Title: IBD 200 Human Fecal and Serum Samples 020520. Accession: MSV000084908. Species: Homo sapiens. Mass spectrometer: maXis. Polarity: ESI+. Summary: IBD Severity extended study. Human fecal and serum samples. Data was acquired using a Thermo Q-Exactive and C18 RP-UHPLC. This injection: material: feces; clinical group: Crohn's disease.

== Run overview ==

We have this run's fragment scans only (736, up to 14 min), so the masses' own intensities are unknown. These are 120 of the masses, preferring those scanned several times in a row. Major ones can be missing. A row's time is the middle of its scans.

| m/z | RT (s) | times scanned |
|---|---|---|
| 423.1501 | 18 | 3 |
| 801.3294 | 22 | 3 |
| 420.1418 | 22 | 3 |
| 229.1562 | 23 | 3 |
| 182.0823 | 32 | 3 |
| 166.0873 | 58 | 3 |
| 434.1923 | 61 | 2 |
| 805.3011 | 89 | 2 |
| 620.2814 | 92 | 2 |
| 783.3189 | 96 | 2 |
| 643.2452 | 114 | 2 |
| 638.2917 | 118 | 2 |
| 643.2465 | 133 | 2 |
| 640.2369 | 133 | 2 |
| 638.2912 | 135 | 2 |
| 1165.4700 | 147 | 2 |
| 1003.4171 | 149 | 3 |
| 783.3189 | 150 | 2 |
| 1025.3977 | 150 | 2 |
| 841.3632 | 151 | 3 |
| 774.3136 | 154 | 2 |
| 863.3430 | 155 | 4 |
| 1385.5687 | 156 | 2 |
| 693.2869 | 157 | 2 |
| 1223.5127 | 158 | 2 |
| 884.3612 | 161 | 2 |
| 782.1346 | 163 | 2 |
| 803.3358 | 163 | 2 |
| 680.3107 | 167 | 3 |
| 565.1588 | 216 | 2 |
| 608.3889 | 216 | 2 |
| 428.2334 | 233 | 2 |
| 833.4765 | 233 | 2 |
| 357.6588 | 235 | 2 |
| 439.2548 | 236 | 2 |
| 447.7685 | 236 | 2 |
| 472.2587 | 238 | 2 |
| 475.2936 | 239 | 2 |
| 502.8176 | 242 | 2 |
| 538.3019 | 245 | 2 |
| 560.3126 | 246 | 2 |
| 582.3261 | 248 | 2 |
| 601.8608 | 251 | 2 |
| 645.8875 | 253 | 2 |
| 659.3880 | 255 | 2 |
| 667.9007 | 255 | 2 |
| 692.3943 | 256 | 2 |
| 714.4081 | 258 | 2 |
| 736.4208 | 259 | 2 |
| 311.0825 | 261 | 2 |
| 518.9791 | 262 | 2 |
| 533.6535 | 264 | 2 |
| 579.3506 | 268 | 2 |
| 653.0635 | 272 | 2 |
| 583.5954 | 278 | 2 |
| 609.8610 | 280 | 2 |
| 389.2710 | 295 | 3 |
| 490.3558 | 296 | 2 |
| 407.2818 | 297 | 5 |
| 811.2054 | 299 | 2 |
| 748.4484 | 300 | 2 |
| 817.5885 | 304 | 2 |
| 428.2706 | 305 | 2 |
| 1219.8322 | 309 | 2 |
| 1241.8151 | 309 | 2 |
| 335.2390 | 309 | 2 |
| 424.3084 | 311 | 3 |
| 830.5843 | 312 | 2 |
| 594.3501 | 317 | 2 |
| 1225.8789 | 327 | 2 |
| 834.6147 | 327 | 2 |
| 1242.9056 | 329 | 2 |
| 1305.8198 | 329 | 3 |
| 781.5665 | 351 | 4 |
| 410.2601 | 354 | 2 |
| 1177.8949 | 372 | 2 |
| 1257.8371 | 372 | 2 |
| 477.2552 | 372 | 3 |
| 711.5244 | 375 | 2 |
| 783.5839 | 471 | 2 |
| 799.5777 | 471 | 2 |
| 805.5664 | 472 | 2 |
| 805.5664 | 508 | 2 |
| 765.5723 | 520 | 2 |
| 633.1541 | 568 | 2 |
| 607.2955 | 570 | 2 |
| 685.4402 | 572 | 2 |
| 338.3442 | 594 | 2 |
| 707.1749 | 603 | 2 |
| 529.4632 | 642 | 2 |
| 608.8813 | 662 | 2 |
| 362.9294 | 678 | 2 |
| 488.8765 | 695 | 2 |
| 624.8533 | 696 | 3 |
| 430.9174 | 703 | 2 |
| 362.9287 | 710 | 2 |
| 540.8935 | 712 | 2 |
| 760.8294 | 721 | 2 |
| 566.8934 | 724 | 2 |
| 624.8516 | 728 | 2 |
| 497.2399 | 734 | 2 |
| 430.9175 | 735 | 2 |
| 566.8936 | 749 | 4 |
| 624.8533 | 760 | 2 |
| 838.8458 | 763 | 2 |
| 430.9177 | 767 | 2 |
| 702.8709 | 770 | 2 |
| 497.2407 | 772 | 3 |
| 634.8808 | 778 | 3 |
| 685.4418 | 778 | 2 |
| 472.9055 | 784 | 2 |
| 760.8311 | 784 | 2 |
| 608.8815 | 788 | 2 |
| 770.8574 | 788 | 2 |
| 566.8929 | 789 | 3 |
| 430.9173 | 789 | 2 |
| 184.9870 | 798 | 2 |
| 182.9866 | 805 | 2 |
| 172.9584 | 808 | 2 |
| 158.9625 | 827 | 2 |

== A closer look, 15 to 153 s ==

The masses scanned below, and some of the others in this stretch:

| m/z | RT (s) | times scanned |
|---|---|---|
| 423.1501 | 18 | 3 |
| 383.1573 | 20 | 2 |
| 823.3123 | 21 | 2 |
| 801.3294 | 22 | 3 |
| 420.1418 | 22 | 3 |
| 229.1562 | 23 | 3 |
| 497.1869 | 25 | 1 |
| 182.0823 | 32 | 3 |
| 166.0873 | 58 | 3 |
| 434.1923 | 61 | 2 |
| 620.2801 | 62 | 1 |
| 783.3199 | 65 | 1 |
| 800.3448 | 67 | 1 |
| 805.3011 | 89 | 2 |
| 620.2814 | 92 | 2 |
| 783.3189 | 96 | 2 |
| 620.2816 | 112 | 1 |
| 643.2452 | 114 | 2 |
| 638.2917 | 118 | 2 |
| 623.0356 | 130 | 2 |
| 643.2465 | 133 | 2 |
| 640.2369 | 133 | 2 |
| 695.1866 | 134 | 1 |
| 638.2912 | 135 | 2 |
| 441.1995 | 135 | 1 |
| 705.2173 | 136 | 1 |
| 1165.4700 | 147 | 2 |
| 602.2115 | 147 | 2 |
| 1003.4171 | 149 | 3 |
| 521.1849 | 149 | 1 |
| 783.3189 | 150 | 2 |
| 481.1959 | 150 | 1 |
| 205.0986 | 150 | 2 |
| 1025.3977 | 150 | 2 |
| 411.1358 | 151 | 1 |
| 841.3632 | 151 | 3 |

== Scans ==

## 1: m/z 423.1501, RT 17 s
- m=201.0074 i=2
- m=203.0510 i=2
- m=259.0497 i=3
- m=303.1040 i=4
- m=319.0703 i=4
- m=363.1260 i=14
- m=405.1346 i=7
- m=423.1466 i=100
C15H28NaO12+; most likely C15H28O12 as [M+Na]+. No structure assigned. Estimated probability 0.92.
Peak formulas, by exact mass: m/z 423.1466 precursor; m/z 363.1260 C13H24NaO10+ loss of C2H4O2; m/z 303.1040 C11H20NaO8+

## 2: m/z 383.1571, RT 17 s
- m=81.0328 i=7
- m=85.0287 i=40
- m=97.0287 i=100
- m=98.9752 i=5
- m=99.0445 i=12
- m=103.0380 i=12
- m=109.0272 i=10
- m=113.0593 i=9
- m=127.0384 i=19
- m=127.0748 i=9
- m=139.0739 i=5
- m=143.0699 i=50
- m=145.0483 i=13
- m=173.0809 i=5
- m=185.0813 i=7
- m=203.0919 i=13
C15H27O11+; most likely C15H26O11 as [M+H]+. No structure assigned. Estimated probability 0.72.
Peak formulas, by exact mass: m/z 203.0919 C9H15O5+; m/z 185.0813 C9H13O4+; m/z 173.0809 C8H13O4+; m/z 143.0699 C7H11O3+; m/z 127.0748 C7H11O2+; m/z 127.0384 C6H7O3+; m/z 113.0593 C6H9O2+; m/z 103.0380 C4H7O3+; m/z 99.0445 C5H7O2+; m/z 97.0287 C5H5O2+; m/z 85.0287 C4H5O2+; m/z 81.0328 C5H5O+

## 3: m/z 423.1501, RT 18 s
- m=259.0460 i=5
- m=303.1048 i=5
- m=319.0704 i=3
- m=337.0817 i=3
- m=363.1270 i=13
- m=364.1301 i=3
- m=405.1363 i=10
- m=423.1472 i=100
Composition C15H28NaO12+; not identified further. Estimated probability 0.98.
Peak formulas, by exact mass: m/z 423.1472 precursor; m/z 405.1363 C15H26NaO11+ loss of H2O; m/z 363.1270 C15H23O10+; m/z 303.1048 C11H20NaO8+

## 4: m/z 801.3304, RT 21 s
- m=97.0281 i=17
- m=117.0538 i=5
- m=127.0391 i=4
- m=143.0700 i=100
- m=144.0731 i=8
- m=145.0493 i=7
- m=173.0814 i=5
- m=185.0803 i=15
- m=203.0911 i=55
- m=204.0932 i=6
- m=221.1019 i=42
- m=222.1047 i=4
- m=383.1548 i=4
Small ions: 145.0493 C6H9O4+, 143.0700 C7H11O3+, 97.0281 C5H5O2+.

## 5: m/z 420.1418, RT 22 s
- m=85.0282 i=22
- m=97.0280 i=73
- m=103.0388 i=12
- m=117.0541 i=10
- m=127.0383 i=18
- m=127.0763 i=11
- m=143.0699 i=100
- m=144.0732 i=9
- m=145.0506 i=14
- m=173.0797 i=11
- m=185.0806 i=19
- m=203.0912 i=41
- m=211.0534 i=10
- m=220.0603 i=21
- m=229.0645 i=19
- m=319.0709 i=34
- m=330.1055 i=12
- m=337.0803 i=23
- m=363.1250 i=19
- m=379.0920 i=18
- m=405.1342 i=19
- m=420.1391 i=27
Small ions: 145.0506 C7H5N4+, 143.0699 C7H11O3+, 127.0383 C6H7O3+, 117.0541 C5H9O3+, 103.0388 C4H7O3+, 97.0280 C5H5O2+, 85.0282 C4H5O2+.

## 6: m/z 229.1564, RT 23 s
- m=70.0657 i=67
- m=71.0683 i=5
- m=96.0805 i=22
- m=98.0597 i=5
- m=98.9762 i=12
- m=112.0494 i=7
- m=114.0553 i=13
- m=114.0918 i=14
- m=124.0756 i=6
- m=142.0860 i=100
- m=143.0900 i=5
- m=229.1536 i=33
Tentatively Tmap, CC(C(=O)N1CCCC1C(=O)[O-])[N+](C)(C)C (C11H21N2O3, [M]+). Estimated probability 0.60.
Peak formulas, by exact mass: m/z 229.1536 precursor; m/z 142.0860 C7H12NO2+ loss of C4H9NO; m/z 124.0756 C7H10NO+; m/z 114.0918 C6H12NO+; m/z 114.0553 C5H8NO2+; m/z 98.0597 C5H8NO+; m/z 96.0805 C6H10N+; m/z 70.0657 C4H8N+
Possible structures for C11H20N2O3 [M]+ (probability): Tmap, CC(C(=O)N1CCCC1C(=O)[O-])[N+](C)(C)C 60%; none of these 40%

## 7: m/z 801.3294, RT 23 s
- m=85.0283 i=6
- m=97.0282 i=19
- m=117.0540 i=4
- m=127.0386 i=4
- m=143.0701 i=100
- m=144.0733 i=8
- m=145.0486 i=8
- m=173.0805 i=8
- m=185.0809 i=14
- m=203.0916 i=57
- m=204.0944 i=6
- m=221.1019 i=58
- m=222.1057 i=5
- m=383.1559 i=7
Small ions: 173.0805 C8H13O4+, 143.0701 C7H11O3+, 97.0282 C5H5O2+, 85.0283 C4H5O2+.

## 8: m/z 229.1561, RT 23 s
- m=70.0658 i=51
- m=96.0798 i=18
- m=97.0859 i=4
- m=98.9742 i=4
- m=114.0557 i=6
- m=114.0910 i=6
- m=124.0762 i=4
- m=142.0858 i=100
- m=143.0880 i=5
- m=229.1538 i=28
Tentatively Tmap, CC(C(=O)N1CCCC1C(=O)[O-])[N+](C)(C)C (C11H21N2O3, [M]+). Estimated probability 0.61.
Peak formulas, by exact mass: m/z 229.1538 precursor; m/z 142.0858 C7H12NO2+ loss of C4H9NO; m/z 114.0910 C6H12NO+; m/z 114.0557 C5H8NO2+; m/z 96.0798 C6H10N+; m/z 70.0658 C4H8N+
Possible structures for C11H20N2O3 [M]+ (probability): Tmap, CC(C(=O)N1CCCC1C(=O)[O-])[N+](C)(C)C 61%; none of these 39%

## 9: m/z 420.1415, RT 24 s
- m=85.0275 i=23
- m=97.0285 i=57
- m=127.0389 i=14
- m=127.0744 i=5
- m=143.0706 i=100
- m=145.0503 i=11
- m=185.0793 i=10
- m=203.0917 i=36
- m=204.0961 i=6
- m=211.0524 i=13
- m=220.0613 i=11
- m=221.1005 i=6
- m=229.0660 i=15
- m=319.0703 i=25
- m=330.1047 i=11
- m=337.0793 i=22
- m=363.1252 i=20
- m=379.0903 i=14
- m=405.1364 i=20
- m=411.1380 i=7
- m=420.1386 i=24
Small ions: 145.0503 C7H5N4+, 127.0389 C6H7O3+, 97.0285 C5H5O2+.

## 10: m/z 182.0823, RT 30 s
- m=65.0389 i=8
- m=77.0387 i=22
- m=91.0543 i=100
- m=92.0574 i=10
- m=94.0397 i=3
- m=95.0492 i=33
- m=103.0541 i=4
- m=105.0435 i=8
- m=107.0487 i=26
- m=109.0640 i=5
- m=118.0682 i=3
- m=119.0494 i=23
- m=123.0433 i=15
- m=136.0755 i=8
Level 2: Tyrosine | C9H11NO3 | [M+H]+ | NC(Cc1ccc(O)cc1)C(=O)O.
Peak formulas, by exact mass: m/z 136.0755 C8H10NO+ tyrosine immonium; m/z 123.0433 C7H7O2+ loss of C2H5NO; m/z 119.0494 C8H7O+ loss of CH5NO2; m/z 109.0640 C7H9O+ loss of C2H3NO2; m/z 107.0487 C7H7O+ hydroxybenzyl; m/z 103.0541 C8H7+ loss of CH5NO3; m/z 95.0492 C6H7O+ loss of C3H5NO2; m/z 91.0543 C7H7+ benzyl/tropylium; m/z 77.0387 C6H5+ phenyl; m/z 65.0389 C5H5+

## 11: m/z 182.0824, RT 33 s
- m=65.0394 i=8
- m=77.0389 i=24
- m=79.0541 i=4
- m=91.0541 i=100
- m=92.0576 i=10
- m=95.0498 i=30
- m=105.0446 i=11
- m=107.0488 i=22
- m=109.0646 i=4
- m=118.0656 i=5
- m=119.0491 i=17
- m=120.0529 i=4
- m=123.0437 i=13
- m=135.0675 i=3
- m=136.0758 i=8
Tyrosine, C9H11NO3, [M+H]+, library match (level 2). SMILES NC(Cc1ccc(O)cc1)C(=O)O.
Peak formulas, by exact mass: m/z 136.0758 C8H10NO+ tyrosine immonium; m/z 123.0437 C7H7O2+ loss of C2H5NO; m/z 119.0491 C8H7O+ loss of CH5NO2; m/z 118.0656 C8H8N+ loss of CH2O2 + H2O; m/z 109.0646 C7H9O+ loss of C2H3NO2; m/z 107.0488 C7H7O+ hydroxybenzyl; m/z 95.0498 C6H7O+ loss of C3H5NO2; m/z 91.0541 C7H7+ benzyl/tropylium; m/z 79.0541 C6H7+; m/z 77.0389 C6H5+ phenyl; m/z 65.0394 C5H5+

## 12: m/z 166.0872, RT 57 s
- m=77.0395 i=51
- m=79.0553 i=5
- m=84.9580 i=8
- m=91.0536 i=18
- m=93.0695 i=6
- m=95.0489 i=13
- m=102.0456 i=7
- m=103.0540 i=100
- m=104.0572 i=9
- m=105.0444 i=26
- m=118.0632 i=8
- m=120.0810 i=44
Phenylalanine, C9H11NO2, [M+H]+, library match (level 2). SMILES NC(Cc1ccccc1)C(=O)O Stereochemistry is not determined.
Peak formulas, by exact mass: m/z 120.0810 C8H10N+ phenylalanine immonium; m/z 103.0540 C8H7+ loss of CH5NO2; m/z 93.0695 C7H9+ loss of C2H3NO2; m/z 91.0536 C7H7+ benzyl/tropylium; m/z 77.0395 C6H5+ phenyl

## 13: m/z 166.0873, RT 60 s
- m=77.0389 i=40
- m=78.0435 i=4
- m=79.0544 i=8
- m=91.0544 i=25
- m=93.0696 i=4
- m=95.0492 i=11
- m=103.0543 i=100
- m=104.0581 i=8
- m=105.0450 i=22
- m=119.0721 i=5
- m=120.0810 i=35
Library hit: Phenylalanine; C9H11NO2; [M+H]+; c1ccccc1CC(N)C(=O)O. A positional isomer or stereoisomer could give the same spectrum.
Peak formulas, by exact mass: m/z 120.0810 C8H10N+ phenylalanine immonium; m/z 103.0543 C8H7+ loss of CH5NO2; m/z 93.0696 C7H9+ loss of C2H3NO2; m/z 91.0544 C7H7+ benzyl/tropylium; m/z 79.0544 C6H7+ loss of C3H5NO2; m/z 77.0389 C6H5+ phenyl

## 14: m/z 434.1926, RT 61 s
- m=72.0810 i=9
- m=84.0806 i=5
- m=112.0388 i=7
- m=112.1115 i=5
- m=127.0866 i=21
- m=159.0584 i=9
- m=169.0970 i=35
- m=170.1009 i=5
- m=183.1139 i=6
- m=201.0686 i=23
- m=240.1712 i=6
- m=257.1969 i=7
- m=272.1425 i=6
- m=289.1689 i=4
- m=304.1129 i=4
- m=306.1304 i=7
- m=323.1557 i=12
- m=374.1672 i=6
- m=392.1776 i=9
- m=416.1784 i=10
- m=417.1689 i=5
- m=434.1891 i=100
C17H32N5O4S2+; most likely C17H31N5O4S2 as [M+H]+. No structure assigned. Estimated probability 0.86.
Peak formulas, by exact mass: m/z 434.1891 precursor; m/z 416.1784 C17H30N5O3S2+ loss of H2O; m/z 392.1776 C15H30N5O3S2+ loss of C2H2O; m/z 374.1672 C15H28N5O2S2+ loss of C2H4O2; m/z 323.1557 C12H27N4O2S2+; m/z 306.1304 C12H24N3O2S2+; m/z 289.1689 C12H25N4O2S+; m/z 272.1425 C12H22N3O2S+; m/z 257.1969 C12H25N4O2+; m/z 240.1712 C12H22N3O2+; m/z 169.0970 C8H13N2O2+; m/z 159.0584 C6H11N2OS+; m/z 127.0866 C6H11N2O+; m/z 112.1115 C7H14N+; m/z 112.0388 C5H6NO2+; m/z 84.0806 C5H10N+; m/z 72.0810 C4H10N+

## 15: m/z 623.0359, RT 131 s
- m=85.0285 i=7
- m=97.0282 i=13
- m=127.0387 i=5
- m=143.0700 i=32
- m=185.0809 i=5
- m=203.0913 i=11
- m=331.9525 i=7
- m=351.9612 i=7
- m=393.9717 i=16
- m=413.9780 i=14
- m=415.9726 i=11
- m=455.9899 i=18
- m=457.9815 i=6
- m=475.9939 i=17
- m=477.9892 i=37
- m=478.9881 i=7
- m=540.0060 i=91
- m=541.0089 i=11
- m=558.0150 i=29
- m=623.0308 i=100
Small ions: 143.0700 C7H11O3+, 127.0387 C6H7O3+, 97.0282 C5H5O2+, 85.0285 C4H5O2+.

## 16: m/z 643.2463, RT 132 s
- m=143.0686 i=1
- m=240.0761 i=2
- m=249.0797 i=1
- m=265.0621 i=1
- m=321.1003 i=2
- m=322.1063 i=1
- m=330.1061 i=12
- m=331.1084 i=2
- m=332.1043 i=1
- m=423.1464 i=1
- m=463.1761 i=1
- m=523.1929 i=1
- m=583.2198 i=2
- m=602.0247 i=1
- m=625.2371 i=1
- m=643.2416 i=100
Formula only (level 4): ion C29H33F2N8O7+; adduct uncertain.
Peak formulas, by exact mass: m/z 643.2416 precursor; m/z 583.2198 C27H29F2N8O5+ loss of C2H4O2; m/z 523.1929 C25H27N6O7+; m/z 249.0797 C8H11F2N4O3+; m/z 240.0761 C13H10N3O2+

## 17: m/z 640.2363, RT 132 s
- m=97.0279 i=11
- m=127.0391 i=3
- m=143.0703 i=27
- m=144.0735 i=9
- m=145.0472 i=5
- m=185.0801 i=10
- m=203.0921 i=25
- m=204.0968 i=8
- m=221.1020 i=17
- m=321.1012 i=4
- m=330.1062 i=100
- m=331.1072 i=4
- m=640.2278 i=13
Small ions: 143.0703 C7H11O3+, 97.0279 C5H5O2+.

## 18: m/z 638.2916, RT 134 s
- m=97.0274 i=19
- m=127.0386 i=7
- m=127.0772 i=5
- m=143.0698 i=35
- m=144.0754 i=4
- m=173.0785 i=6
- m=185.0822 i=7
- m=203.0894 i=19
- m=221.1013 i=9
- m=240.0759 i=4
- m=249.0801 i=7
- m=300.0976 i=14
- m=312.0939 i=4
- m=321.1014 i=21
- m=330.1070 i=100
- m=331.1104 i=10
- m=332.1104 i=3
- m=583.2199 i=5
Small ions: 143.0698 C7H11O3+, 127.0386 C6H7O3+.

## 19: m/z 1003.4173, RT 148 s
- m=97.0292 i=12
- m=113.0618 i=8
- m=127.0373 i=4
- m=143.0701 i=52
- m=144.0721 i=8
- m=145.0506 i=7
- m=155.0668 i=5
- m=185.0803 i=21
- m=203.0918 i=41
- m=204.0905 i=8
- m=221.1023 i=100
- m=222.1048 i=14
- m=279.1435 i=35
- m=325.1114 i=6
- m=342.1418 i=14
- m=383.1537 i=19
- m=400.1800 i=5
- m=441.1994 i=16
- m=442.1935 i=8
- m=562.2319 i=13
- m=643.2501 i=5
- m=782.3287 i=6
Small ions: 145.0506 C7H5N4+, 143.0701 C7H11O3+.

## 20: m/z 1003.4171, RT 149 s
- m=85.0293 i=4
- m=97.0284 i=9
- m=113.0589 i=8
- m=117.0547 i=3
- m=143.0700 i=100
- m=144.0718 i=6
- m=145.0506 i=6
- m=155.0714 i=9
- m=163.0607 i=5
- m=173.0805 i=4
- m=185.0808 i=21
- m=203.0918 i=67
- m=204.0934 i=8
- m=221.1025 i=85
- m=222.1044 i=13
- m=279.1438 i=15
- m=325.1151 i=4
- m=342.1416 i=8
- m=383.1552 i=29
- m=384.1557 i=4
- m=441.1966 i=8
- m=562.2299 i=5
Small ions: 145.0506 C7H5N4+, 143.0700 C7H11O3+, 97.0284 C5H5O2+.

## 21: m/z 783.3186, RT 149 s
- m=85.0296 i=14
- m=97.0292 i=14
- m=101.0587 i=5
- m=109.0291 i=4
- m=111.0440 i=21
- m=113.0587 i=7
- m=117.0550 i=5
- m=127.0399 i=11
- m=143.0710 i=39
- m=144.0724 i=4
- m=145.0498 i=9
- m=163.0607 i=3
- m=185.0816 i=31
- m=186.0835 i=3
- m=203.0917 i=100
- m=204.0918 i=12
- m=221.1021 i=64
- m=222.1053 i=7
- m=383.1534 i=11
Small ions: 145.0498 C6H9O4+, 111.0440 C6H7O2+.

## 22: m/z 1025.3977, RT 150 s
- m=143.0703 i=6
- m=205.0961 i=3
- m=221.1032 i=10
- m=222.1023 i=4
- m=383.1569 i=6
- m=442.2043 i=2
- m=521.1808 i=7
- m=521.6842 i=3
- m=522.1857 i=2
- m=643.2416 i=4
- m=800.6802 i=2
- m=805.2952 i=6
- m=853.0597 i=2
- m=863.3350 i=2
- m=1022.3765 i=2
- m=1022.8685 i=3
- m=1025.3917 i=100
Neutral losses: C6H10O5 to 863.3350. Small ions: 143.0703 C7H11O3+.

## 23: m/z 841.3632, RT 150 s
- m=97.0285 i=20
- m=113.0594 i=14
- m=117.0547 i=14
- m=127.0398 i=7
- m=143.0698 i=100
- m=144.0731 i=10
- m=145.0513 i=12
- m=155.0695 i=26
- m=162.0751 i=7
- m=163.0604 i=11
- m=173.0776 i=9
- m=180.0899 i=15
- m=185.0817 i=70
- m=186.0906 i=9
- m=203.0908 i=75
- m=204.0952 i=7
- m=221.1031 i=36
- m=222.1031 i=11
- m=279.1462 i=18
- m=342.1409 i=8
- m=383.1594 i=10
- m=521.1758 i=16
Small ions: 163.0604 C6H11O5+, 143.0698 C7H11O3+, 117.0547 C5H9O3+, 113.0594 C6H9O2+, 97.0285 C5H5O2+.

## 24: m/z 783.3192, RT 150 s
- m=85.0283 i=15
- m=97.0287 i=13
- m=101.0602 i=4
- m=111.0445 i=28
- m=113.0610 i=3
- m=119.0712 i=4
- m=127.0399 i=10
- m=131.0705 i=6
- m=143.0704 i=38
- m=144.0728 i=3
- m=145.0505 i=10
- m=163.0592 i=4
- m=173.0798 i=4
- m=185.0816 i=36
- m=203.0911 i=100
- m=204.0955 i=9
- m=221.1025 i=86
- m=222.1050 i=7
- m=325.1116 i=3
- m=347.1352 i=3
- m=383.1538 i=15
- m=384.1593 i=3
Small ions: 145.0505 C7H5N4+, 143.0704 C7H11O3+, 131.0705 C6H11O3+, 97.0287 C5H5O2+, 85.0283 C4H5O2+.

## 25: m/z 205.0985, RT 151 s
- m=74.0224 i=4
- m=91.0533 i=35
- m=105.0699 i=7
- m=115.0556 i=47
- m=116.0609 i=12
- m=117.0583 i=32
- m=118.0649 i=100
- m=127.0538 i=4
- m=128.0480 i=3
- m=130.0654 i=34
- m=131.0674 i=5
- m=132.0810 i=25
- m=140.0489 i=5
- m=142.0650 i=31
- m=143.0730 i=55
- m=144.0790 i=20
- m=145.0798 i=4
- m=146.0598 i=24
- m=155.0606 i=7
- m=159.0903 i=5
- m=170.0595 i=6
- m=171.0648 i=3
[M+H]+ of Tryptophan (C11H12N2O2); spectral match. C(N)(Cc1c[nH]c2ccccc12)C(=O)O.
Peak formulas, by exact mass: m/z 170.0595 C11H8NO+ loss of H2O + NH3; m/z 155.0606 C10H7N2+; m/z 146.0598 C9H8NO+ loss of C2H5NO; m/z 143.0730 C10H9N+•; m/z 142.0650 C10H8N+ loss of CH5NO2; m/z 140.0489 C10H6N+; m/z 132.0810 C9H10N+ loss of C2H3NO2; m/z 130.0654 C9H8N+ indolylmethyl (quinolinium); m/z 127.0538 C10H7+ loss of CH6N2O2; m/z 118.0649 C8H8N+ loss of C3H5NO2; m/z 105.0699 C8H9+; m/z 91.0533 C7H7+

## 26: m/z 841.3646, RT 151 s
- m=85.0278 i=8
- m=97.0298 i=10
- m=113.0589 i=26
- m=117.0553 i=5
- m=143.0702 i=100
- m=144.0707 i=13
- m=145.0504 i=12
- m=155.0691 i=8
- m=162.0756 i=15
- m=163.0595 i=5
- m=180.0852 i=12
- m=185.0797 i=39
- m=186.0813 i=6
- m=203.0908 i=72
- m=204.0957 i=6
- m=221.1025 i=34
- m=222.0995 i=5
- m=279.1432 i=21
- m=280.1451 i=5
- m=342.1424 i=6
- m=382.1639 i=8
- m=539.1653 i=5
Small ions: 162.0756 C6H12NO4+, 145.0504 C7H5N4+, 143.0702 C7H11O3+, 85.0278 C4H5O2+.

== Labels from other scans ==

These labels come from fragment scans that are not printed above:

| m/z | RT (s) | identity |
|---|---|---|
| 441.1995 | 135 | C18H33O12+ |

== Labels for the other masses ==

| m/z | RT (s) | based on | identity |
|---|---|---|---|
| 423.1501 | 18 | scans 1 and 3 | probably C15H28O12 [M+Na]+ |
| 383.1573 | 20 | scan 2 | probably C15H26O11 [M+H]+ |
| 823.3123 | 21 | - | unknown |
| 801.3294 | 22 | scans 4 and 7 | unknown |
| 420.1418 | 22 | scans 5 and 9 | unknown |
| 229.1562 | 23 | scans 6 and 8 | tentatively Tmap, C11H21N2O3 [M]+ |
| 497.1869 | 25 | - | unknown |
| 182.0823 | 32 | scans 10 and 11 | putatively Tyrosine, C9H11NO3 [M+H]+ |
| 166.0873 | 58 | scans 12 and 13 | putatively Phenylalanine, C9H11NO2 [M+H]+ |
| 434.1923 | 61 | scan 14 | probably C17H31N5O4S2 [M+H]+ |
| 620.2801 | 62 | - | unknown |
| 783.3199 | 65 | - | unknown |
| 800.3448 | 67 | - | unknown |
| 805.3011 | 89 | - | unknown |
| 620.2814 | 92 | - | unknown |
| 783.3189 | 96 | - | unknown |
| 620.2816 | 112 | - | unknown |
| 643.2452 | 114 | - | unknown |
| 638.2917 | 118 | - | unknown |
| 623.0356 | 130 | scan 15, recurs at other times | unknown (perhaps background, or a peak's tail) |
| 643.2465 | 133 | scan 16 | C29H33F2N8O7+ |
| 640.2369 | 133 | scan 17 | unknown |
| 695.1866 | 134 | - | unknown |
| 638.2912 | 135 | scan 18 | unknown |
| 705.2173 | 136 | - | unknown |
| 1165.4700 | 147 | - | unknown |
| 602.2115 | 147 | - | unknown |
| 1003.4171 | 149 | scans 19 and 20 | unknown |
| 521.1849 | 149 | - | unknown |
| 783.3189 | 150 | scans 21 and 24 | unknown |
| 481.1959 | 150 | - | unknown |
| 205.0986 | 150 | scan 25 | putatively Tryptophan, C11H12N2O2 [M+H]+ |
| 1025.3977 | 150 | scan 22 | unknown |
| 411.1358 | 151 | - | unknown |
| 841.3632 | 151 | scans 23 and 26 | unknown |